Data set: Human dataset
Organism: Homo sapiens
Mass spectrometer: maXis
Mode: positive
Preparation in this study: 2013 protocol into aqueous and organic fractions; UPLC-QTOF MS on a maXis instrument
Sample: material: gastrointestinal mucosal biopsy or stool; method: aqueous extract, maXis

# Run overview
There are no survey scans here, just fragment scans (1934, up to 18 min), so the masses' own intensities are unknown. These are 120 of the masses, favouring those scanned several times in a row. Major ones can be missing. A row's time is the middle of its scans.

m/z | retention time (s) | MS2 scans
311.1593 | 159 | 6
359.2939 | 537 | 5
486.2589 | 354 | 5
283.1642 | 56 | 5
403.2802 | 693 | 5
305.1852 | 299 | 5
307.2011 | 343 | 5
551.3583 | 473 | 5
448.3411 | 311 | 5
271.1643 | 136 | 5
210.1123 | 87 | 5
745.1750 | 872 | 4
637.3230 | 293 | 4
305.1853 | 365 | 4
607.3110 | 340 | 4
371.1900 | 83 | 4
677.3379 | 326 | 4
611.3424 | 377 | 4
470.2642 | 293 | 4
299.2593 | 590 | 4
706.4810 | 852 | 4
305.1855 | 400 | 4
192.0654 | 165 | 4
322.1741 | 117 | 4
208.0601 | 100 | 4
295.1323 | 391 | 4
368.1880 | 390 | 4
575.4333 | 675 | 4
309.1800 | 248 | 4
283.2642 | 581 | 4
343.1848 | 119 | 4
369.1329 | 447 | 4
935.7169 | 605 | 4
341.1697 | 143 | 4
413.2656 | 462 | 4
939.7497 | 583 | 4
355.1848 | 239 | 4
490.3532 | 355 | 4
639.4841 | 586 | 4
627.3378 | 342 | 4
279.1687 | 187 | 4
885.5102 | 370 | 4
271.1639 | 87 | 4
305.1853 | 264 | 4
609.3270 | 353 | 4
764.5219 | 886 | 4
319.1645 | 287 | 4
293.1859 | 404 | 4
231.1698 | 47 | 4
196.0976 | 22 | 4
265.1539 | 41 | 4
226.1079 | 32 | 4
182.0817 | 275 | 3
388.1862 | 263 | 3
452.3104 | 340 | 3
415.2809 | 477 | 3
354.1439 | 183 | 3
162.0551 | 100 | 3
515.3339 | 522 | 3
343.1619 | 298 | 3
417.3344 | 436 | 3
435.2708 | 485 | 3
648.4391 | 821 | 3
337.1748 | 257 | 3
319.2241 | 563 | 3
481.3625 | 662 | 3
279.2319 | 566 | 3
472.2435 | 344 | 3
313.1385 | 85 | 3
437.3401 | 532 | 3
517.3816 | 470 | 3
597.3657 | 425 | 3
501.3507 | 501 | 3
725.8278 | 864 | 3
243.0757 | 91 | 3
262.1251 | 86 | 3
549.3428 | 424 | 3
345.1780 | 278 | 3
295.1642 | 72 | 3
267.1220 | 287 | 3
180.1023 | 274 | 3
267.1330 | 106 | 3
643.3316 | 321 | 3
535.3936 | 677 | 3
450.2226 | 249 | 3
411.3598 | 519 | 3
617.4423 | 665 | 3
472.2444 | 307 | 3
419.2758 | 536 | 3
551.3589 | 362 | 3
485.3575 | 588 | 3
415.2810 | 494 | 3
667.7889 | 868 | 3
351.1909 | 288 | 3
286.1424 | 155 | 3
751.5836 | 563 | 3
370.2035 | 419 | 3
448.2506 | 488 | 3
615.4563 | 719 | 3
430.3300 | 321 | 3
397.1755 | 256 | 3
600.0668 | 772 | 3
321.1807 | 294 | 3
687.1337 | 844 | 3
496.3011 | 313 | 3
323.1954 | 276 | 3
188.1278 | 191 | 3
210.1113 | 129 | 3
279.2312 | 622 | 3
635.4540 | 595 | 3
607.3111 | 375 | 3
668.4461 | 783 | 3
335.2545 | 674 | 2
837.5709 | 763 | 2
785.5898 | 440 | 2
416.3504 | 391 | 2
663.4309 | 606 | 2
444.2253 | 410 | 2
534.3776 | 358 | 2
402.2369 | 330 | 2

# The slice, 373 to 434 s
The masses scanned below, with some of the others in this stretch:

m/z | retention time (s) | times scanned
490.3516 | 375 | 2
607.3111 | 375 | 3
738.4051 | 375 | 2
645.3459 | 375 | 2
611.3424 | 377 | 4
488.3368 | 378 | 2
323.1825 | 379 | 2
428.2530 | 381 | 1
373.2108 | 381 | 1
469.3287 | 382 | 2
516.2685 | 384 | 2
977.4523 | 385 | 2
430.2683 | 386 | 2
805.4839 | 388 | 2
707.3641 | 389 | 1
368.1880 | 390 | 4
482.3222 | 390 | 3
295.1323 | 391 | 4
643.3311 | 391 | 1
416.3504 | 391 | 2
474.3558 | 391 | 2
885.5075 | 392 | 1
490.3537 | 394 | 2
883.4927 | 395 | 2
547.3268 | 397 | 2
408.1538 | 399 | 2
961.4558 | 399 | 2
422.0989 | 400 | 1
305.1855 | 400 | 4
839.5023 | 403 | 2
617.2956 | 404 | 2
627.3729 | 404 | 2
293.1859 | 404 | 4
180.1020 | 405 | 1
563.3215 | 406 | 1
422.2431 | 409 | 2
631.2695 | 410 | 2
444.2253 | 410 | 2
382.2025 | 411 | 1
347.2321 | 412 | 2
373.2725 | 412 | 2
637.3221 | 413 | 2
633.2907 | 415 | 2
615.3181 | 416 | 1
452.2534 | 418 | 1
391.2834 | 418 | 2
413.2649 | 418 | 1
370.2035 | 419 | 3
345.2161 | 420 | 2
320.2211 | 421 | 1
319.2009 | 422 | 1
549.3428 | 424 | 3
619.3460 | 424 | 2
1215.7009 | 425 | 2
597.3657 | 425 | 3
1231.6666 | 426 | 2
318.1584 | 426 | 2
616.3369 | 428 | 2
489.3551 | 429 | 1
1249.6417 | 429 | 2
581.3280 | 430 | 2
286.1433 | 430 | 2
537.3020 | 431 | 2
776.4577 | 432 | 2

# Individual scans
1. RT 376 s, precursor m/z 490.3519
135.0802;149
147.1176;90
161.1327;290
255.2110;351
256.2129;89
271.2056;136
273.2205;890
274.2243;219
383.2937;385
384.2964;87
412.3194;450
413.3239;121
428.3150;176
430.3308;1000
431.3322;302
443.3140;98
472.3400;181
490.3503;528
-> Ion C29H48NO5+, likely [M+H]+ of C29H47NO5; structure open. Estimated probability 0.93. Likely class: Steroids and steroid derivatives.
Peak assignments: 490.3503 C29H48NO5+ (precursor); 472.3400 C29H46NO4+; 443.3140 C28H43O4+; 430.3308 C27H44NO3+; 428.3150 C27H42NO3+; 412.3194 C27H42NO2+; 383.2937 C26H39O2+; 273.2205 C19H29O+; 271.2056 C19H27O+; 255.2110 C19H27+; 161.1327 C12H17+; 147.1176 C11H15+; 135.0802 C9H11O+
Candidates for C29H47NO5 [M+H]+, with the chance of each: CC(=O)OC1CC(CO)CNC12OC1CC3C4CCC5CC(O)CCC5(C)C4CCC3(C)C1C2C (in silico) 15%; CC(=O)OC1CCC2(C)C(CCC3C2CCC2(C)C3CC3OC4(NCC(CO)CC4O)C(C)C32)C1 (in silico) 3%; something else 82%

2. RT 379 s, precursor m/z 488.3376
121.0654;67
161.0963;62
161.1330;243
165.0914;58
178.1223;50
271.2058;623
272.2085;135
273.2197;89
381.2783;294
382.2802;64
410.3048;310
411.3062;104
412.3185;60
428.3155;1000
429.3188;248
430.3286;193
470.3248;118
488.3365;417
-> Ion C29H46NO5+, likely [M+H]+ of C29H45NO5; structure open. Estimated probability 0.97. Likely class: Steroids and steroid derivatives.
Peak assignments: 488.3365 C29H46NO5+ (precursor); 470.3248 C29H44NO4+; 430.3286 C27H44NO3+; 428.3155 C27H42NO3+; 410.3048 C27H40NO2+; 381.2783 C26H37O2+; 273.2197 C19H29O+; 271.2058 C19H27O+; 178.1223 C11H16NO+; 165.0914 C10H13O2+; 161.1330 C12H17+; 161.0963 C11H13O+; 121.0654 C8H9O+

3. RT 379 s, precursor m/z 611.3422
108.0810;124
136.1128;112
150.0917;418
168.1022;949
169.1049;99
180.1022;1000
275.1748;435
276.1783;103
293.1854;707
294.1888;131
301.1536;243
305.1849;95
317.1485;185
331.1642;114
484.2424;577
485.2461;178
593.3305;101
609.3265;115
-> Ion C33H47N4O7+, likely [M+H]+ of C33H46N4O7; structure open. Estimated probability 0.92. Likely class: Tetrapyrroles and derivatives.
Peak assignments: 593.3305 C33H45N4O6+; 484.2424 C26H34N3O6+; 331.1642 C18H23N2O4+; 317.1485 C17H21N2O4+; 305.1849 C17H25N2O3+; 301.1536 C17H21N2O3+; 293.1854 C16H25N2O3+; 275.1748 C16H23N2O2+; 180.1022 C10H14NO2+; 168.1022 C9H14NO2+; 150.0917 C9H12NO+; 136.1128 C9H14N+; 108.0810 C7H10N+

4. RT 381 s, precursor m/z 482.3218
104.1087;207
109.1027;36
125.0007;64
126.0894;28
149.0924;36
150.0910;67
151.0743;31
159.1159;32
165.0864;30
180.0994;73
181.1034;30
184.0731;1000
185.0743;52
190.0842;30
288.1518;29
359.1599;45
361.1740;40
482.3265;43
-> Ion formula probably C23H49NO7P+. Another ion of the same compound would help confirm this. Estimated probability 0.83.
Peak assignments: 482.3265 C23H49NO7P+ (precursor); 184.0731 C5H15NO4P+; 150.0910 C9H12NO+; 125.0007 C2H6O4P+

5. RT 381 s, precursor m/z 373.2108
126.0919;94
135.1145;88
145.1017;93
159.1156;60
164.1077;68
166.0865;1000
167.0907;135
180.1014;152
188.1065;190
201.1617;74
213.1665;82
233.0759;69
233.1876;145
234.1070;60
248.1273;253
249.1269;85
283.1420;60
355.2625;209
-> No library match. No confident formula. By mass alone: 164.1077 C10H14NO+, 145.1017 C11H13+, 126.0919 C7H12NO+.

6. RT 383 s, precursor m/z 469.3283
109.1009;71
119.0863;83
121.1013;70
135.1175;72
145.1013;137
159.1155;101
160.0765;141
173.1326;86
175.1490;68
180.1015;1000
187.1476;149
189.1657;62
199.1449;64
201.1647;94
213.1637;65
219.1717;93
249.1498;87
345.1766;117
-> Ion formula C30H45O4+; adduct and structure open. Much of the strong signal is not assigned to this ion.

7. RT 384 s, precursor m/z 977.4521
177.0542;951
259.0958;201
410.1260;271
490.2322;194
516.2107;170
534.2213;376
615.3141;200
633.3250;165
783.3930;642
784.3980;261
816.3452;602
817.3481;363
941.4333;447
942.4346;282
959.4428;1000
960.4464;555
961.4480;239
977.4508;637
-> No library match. No confident formula. Precursor loses H2O to 959.4428, 2 H2O to 941.4333.

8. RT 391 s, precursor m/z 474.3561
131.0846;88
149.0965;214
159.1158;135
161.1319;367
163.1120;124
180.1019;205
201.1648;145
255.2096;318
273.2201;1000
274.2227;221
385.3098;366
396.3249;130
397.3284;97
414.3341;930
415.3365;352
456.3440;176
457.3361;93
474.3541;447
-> Ion formula C29H48NO4+; adduct and structure open. Estimated probability 0.99. Likely class: Steroids and steroid derivatives.
Peak assignments: 474.3541 C29H48NO4+ (precursor); 456.3440 C29H46NO3+; 414.3341 C27H44NO2+; 397.3284 C24H45O4+; 396.3249 C27H42NO+; 385.3098 C26H41O2+; 273.2201 C19H29O+; 255.2096 C19H27+; 201.1648 C15H21+; 180.1019 C10H14NO2+; 163.1120 C11H15O+; 161.1319 C12H17+; 159.1158 C12H15+; 149.0965 C10H13O+; 131.0846 C10H11+

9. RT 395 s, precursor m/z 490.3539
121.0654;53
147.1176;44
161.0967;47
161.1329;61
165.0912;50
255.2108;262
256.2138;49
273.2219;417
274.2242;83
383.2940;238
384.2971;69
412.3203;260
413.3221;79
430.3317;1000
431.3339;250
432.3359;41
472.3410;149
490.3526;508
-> Ion C29H48NO5+, likely [M+H]+ of C29H47NO5; structure open. Estimated probability 0.94. Likely class: Steroids and steroid derivatives.
Peak assignments: 490.3526 C29H48NO5+ (precursor); 472.3410 C29H46NO4+; 430.3317 C27H44NO3+; 412.3203 C27H42NO2+; 383.2940 C26H39O2+; 273.2219 C19H29O+; 255.2108 C19H27+; 165.0912 C10H13O2+; 161.1329 C12H17+; 161.0967 C11H13O+; 147.1176 C11H15+; 121.0654 C8H9O+
Candidates for C29H47NO5 [M+H]+, with the chance of each: CC(=O)OC1CC(CO)CNC12OC1CC3C4CCC5CC(O)CCC5(C)C4CCC3(C)C1C2C (in silico) 15%; CC(=O)OC1CCC2(C)C(CCC3C2CCC2(C)C3CC3OC4(NCC(CO)CC4O)C(C)C32)C1 (in silico) 3%; something else 82%

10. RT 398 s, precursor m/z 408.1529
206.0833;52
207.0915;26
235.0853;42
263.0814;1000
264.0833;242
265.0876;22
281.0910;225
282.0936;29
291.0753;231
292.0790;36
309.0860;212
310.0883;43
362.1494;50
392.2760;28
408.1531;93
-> Ion C22H22N3O5+, likely [M+H]+ of C22H21N3O5; structure open. Estimated probability 0.86.
Peak assignments: 408.1531 C22H22N3O5+ (precursor); 362.1494 C21H20N3O3+; 309.0860 C17H13N2O4+; 291.0753 C17H11N2O3+; 281.0910 C16H13N2O3+; 263.0814 C16H11N2O2+; 235.0853 C15H11N2O+
Candidates for C22H21N3O5 [M+H]+, with the chance of each: CC(C)C(NC(=O)c1cc2c([nH]c3ccccc32)c(-c2ccc(CO)o2)n1)C(=O)O (in silico) 21%; something else 79%

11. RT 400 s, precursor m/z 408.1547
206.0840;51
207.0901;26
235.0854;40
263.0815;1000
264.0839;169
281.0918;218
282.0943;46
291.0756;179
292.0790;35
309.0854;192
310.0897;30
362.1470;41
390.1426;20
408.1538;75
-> Ion C22H22N3O5+, likely [M+H]+ of C22H21N3O5; structure open. Estimated probability 0.92.
Peak assignments: 408.1538 C22H22N3O5+ (precursor); 309.0854 C17H13N2O4+; 291.0756 C17H11N2O3+; 281.0918 C16H13N2O3+; 263.0815 C16H11N2O2+
Candidates for C22H21N3O5 [M+H]+, with the chance of each: CC(C)C(NC(=O)c1cc2c([nH]c3ccccc32)c(-c2ccc(CO)o2)n1)C(=O)O (in silico) 23%; something else 77%

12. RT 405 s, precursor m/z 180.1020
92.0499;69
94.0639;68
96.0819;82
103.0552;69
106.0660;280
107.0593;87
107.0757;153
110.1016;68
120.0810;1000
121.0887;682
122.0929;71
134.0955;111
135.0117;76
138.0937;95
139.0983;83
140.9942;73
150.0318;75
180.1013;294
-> Ion C10H14NO2+, likely [M+H]+ of C10H13NO2; structure open. Estimated probability 0.75. Likely class: Pyridines and derivatives.
Peak assignments: 180.1013 C10H14NO2+ (precursor); 134.0955 C9H12N+; 121.0887 C8H11N+•; 120.0810 C8H10N+; 106.0660 C7H8N+; 103.0552 C8H7+; 96.0819 C6H10N+; 92.0499 C6H6N+

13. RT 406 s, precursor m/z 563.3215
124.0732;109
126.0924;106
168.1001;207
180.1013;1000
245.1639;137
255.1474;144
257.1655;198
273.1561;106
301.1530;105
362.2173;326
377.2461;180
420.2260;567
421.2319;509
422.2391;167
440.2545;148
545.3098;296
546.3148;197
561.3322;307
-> Ion C32H43N4O5+, likely [M+H]+ of C32H42N4O5; structure open. Estimated probability 0.74.
Peak assignments: 545.3098 C32H41N4O4+; 440.2545 C25H34N3O4+; 420.2260 C25H30N3O3+; 362.2173 C20H30N2O4+•; 273.1561 C11H21N4O4+; 257.1655 C16H21N2O+; 245.1639 C15H21N2O+; 180.1013 C10H14NO2+; 168.1001 C7H12N4O+•; 126.0924 C7H12NO+; 124.0732 C5H8N4+•

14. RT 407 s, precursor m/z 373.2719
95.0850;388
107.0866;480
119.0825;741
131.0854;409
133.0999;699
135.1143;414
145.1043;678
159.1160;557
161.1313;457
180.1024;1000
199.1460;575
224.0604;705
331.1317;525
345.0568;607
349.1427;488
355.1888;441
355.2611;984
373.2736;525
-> Ion formula C24H37O3+; adduct and structure open. Much of the strong signal is not assigned to this ion.

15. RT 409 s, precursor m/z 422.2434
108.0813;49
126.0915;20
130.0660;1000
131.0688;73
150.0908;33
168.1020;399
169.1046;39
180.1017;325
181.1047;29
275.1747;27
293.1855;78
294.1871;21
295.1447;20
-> Ion C25H32N3O3+, likely [M+H]+ of C25H31N3O3; structure open. Estimated probability 0.90.
Peak assignments: 293.1855 C16H25N2O3+; 180.1017 C10H14NO2+; 168.1020 C9H14NO2+; 130.0660 C9H8N+; 108.0813 C7H10N+

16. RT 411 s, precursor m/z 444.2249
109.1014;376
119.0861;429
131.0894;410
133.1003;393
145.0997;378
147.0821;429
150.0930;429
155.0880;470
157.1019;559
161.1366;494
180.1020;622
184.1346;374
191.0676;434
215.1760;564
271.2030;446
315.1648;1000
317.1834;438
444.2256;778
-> Appears at about the same time as scan 15, and the two masses fit one molecule, C25H31N3O3, as [M+H]+ there and [M+Na]+ here. That would make the ion C25H31N3NaO3+.
Peak assignments: 444.2256 C25H31N3NaO3+ (precursor); 317.1834 C16H26N2NaO3+; 191.0676 C9H12NaO3+; 184.1346 C10H18NO2+; 180.1020 C10H14NO2+; 157.1019 C12H13+; 133.1003 C10H13+; 119.0861 C9H11+; 109.1014 C8H13+

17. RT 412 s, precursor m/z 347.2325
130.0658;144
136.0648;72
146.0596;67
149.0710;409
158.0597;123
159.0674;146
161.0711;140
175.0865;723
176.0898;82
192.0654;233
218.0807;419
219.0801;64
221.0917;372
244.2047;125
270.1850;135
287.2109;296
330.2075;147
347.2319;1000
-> Ion C20H31N2O3+, likely [M+H]+ of C20H30N2O3; structure open. Estimated probability 0.90.
Peak assignments: 347.2319 C20H31N2O3+ (precursor); 330.2075 C20H28NO3+; 287.2109 C18H27N2O+; 270.1850 C18H24NO+; 244.2047 C17H26N+; 221.0917 C11H13N2O3+; 218.0807 C12H12NO3+; 192.0654 C10H10NO3+; 175.0865 C10H11N2O+; 161.0711 C9H9N2O+; 159.0674 C10H9NO+•; 158.0597 C10H8NO+; 149.0710 C8H9N2O+; 146.0596 C9H8NO+; 130.0658 C9H8N+

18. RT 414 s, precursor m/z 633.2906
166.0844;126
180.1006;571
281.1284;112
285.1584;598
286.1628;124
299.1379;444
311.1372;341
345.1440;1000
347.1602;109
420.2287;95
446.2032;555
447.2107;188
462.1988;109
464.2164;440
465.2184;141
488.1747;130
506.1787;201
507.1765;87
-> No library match. Ranked ion formulas (unconfirmed): C34H41N4O8+ 0.11.

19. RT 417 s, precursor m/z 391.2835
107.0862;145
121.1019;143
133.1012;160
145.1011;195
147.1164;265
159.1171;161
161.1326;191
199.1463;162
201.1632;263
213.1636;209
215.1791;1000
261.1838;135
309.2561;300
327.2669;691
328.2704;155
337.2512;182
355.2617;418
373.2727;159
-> C24H38O4, seen as [M+H]+. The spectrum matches 12-Ketolithocholic acid, CC(CCC(=O)O)C1CCC2C3CCC4CC(O)CCC4(C)C3CC(=O)C12C (MSI level 2). Belongs to Lipids and lipid-like molecules > Steroids and steroid derivatives.
Peak assignments: 373.2727 C24H37O3+; 355.2617 C24H35O2+; 337.2512 C24H33O+; 327.2669 C23H35O+; 309.2561 C23H33+; 261.1838 C17H25O2+; 215.1791 C16H23+; 213.1636 C16H21+; 201.1632 C15H21+; 161.1326 C12H17+; 159.1171 C12H15+; 147.1164 C11H15+; 145.1011 C11H13+; 133.1012 C10H13+; 121.1019 C9H13+; 107.0862 C8H11+

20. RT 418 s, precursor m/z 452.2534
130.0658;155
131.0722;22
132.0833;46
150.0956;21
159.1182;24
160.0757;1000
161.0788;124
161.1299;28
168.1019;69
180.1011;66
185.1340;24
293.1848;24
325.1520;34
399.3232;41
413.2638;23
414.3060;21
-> Ion formula probably C26H34N3O4+. Estimated probability 0.81.
Peak assignments: 180.1011 C10H14NO2+; 168.1019 C9H14NO2+; 160.0757 C10H10NO+; 130.0658 C9H8N+

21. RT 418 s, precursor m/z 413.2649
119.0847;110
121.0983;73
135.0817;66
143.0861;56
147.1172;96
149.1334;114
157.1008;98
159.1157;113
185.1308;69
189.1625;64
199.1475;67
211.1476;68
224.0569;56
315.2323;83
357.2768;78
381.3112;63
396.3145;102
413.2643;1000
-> Appears at about the same time as scan 19, and the two masses fit one molecule, C24H38O4, as [M+H]+ there and [M+Na]+ here. From this scan alone: Likely CC(CCC(=O)O)C1CCC2C3CC(=O)C4CC(O)CCC4(C)C3CCC12C or a close isomer (C24H38O4, [M+Na]+). Estimated probability 0.81. Likely class: Steroids and steroid derivatives.
Peak assignments: 413.2643 C24H38NaO4+ (precursor); 315.2323 C21H31O2+; 211.1476 C16H19+; 199.1475 C15H19+; 157.1008 C12H13+; 149.1334 C11H17+; 147.1172 C11H15+; 143.0861 C11H11+; 135.0817 C9H11O+; 119.0847 C9H11+

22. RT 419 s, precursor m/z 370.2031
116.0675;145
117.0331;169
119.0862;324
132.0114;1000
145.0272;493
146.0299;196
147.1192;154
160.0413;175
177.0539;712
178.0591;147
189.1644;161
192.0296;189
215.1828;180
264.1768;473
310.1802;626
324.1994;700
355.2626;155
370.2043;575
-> Ion formula probably C19H32NO4S+. Estimated probability 0.82.
Peak assignments: 370.2043 C19H32NO4S+ (precursor); 324.1994 C18H30NO2S+; 264.1768 C16H26NS+; 215.1828 C13H27S+; 189.1644 C14H21+; 177.0539 C10H9O3+; 147.1192 C8H19S+; 132.0114 C4H6NO2S+; 119.0862 C9H11+; 117.0331 C8H5O+

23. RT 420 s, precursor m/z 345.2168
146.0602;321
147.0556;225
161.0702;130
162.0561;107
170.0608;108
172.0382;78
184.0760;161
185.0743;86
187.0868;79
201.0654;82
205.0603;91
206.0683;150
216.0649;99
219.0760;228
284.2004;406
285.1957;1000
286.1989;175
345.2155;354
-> Ion C20H29N2O3+, likely [M+H]+ of C20H28N2O3; structure open. Estimated probability 0.85.
Peak assignments: 345.2155 C20H29N2O3+ (precursor); 285.1957 C18H25N2O+; 284.2004 C19H26NO+; 219.0760 C11H11N2O3+; 216.0649 C12H10NO3+; 206.0683 C10H10N2O3+•; 205.0603 C10H9N2O3+; 201.0654 C11H9N2O2+; 187.0868 C11H11N2O+; 184.0760 C12H10NO+; 172.0382 C10H6NO2+; 170.0608 C11H8NO+; 162.0561 C9H8NO2+; 161.0702 C9H9N2O+; 147.0556 C8H7N2O+; 146.0602 C9H8NO+

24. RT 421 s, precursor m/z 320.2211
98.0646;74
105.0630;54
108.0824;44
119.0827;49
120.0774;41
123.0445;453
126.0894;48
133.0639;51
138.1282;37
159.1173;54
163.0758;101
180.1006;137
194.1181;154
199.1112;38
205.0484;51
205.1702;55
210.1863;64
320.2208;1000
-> Ion C19H30NO3+, likely [M+H]+ of C19H29NO3; structure open. Estimated probability 0.81.
Peak assignments: 320.2208 C19H30NO3+ (precursor); 210.1863 C13H24NO+; 194.1181 C11H16NO2+; 180.1006 C10H14NO2+; 163.0758 C10H11O2+; 159.1173 C12H15+; 138.1282 C9H16N+; 133.0639 C9H9O+; 123.0445 C7H7O2+

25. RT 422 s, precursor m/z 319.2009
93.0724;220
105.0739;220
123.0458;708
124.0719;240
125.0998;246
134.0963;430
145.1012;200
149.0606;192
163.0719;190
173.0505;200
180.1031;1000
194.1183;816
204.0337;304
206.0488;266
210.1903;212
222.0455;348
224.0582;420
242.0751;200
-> Ion C18H27N2O3+, likely [M+H]+ of C18H26N2O3; structure open. Much of the strong signal is not assigned to this ion.

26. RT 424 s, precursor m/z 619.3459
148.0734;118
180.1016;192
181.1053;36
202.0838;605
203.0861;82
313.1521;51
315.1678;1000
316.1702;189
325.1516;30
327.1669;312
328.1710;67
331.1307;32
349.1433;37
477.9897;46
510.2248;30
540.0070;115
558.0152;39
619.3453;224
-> Likely Stercobilinogen, CCC1C(=O)NC(Cc2[nH]c(Cc3[nH]c(CC4NC(=O)C(C)C4CC)c(C)c3CCC(=O)O)c(CCC(=O)O)c2C)C1C (C33H48N4O6, [M+Na]+). Estimated probability 0.74.
Peak assignments: 619.3453 C33H48N4NaO6+ (precursor); 180.1016 C10H14NO2+; 148.0734 C7H11NNaO+
Candidates for C33H48N4O6 [M+Na]+, with the chance of each: Stercobilinogen, CCC1C(=O)NC(Cc2[nH]c(Cc3[nH]c(CC4NC(=O)C(C)C4CC)c(C)c3CCC(=O)O)c(CCC(=O)O)c2C)C1C 74%; something else 26%

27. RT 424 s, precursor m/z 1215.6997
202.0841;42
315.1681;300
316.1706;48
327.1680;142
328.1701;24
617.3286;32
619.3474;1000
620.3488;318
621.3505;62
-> Appears at about the same time as scan 26, and the two masses fit one molecule, C33H48N4O6, as [M+Na]+ there and [2M+Na]+ here. That would make the ion C66H96N8NaO12+.

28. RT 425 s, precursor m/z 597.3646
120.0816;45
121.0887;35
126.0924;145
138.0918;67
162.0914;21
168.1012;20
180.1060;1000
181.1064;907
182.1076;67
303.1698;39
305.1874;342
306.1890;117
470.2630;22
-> Comes out with scan 26, and together they fit one molecule, C33H48N4O6, as [M+Na]+ there and [M+H]+ here. That would make the ion C33H49N4O6+.
Peak assignments: 305.1874 C17H25N2O3+; 181.1064 C7H17O5+; 138.0918 C8H12NO+; 126.0924 C7H12NO+; 120.0816 C8H10N+

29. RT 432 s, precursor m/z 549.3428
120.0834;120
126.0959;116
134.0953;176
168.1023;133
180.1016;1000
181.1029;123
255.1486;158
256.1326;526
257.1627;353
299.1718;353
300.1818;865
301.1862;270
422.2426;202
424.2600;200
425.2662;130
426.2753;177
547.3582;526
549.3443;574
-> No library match. No confident formula.

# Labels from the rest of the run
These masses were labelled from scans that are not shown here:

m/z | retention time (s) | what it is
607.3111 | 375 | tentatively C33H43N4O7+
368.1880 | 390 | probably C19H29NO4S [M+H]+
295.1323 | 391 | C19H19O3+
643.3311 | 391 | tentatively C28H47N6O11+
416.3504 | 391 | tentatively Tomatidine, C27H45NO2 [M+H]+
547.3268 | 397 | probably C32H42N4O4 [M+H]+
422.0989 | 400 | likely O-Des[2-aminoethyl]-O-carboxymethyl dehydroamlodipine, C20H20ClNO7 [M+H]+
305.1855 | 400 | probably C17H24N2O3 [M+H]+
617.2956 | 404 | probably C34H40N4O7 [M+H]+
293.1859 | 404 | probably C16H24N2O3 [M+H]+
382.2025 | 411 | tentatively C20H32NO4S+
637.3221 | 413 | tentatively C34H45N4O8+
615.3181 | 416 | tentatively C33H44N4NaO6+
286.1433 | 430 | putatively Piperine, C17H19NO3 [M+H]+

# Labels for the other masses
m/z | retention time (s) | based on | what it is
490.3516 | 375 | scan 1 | probably C29H47NO5 [M+H]+
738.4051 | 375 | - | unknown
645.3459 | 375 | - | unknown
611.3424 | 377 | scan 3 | probably C33H46N4O7 [M+H]+
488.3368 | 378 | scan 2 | probably C29H45NO5 [M+H]+
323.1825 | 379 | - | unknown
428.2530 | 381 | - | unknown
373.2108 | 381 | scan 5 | unknown
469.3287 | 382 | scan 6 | probably C30H45O4+ (the spectrum may be mixed)
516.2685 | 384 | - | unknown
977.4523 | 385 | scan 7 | unknown
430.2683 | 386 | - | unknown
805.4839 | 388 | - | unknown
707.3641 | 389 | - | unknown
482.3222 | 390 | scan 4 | tentatively C23H49NO7P+
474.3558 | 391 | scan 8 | C29H48NO4+
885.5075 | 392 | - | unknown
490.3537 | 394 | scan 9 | probably C29H47NO5 [M+H]+
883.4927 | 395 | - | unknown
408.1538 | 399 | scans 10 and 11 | probably C22H21N3O5 [M+H]+
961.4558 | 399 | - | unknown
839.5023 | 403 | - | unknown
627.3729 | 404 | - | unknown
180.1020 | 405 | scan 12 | probably C10H13NO2 [M+H]+
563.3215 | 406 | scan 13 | probably C32H42N4O5 [M+H]+
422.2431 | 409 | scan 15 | probably C25H31N3O3 [M+H]+
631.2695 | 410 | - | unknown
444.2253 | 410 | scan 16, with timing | probably [M+Na]+ of the molecule that gives 422.2431 (C25H31N3O3)
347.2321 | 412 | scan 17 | probably C20H30N2O3 [M+H]+
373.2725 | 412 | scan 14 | probably C24H37O3+ (the spectrum may be mixed)
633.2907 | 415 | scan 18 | unknown
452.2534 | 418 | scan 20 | tentatively C26H34N3O4+
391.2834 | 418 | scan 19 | putatively 12-Ketolithocholic acid, C24H38O4 [M+H]+
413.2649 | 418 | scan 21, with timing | likely CC(CCC(=O)O)C1CCC2C3CC(=O)C4CC(O)CCC4(C)C3CCC12C or an isomer, C24H38O4 [M+Na]+, though it may just be [M+Na]+ of the molecule that gives 391.2834 (putatively 12-Ketolithocholic acid)
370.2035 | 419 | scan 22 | tentatively C19H32NO4S+
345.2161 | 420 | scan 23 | probably C20H28N2O3 [M+H]+
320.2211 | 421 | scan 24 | probably C19H29NO3 [M+H]+
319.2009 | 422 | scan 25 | probably C18H26N2O3 [M+H]+ (the spectrum may be mixed)
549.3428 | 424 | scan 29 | unknown
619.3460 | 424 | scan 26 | likely Stercobilinogen, C33H48N4O6 [M+Na]+
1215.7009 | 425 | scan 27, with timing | probably [2M+Na]+ of the molecule that gives 619.3460 (likely Stercobilinogen)
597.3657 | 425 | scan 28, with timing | probably [M+H]+ of the molecule that gives 619.3460 (likely Stercobilinogen)
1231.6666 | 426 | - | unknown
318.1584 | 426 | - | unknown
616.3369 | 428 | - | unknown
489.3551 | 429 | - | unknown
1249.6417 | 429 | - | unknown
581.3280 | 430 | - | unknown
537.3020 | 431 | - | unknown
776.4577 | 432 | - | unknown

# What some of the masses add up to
- At 409 s, 2 masses probably come from one molecule, C25H31N3O3: 422.2431 [M+H]+ and 444.2253 [M+Na]+.
- At 424 s, 3 masses probably come from one molecule, likely Stercobilinogen (C33H48N4O6): 619.3460 [M+Na]+, 597.3657 [M+H]+ and 1215.7009 [2M+Na]+.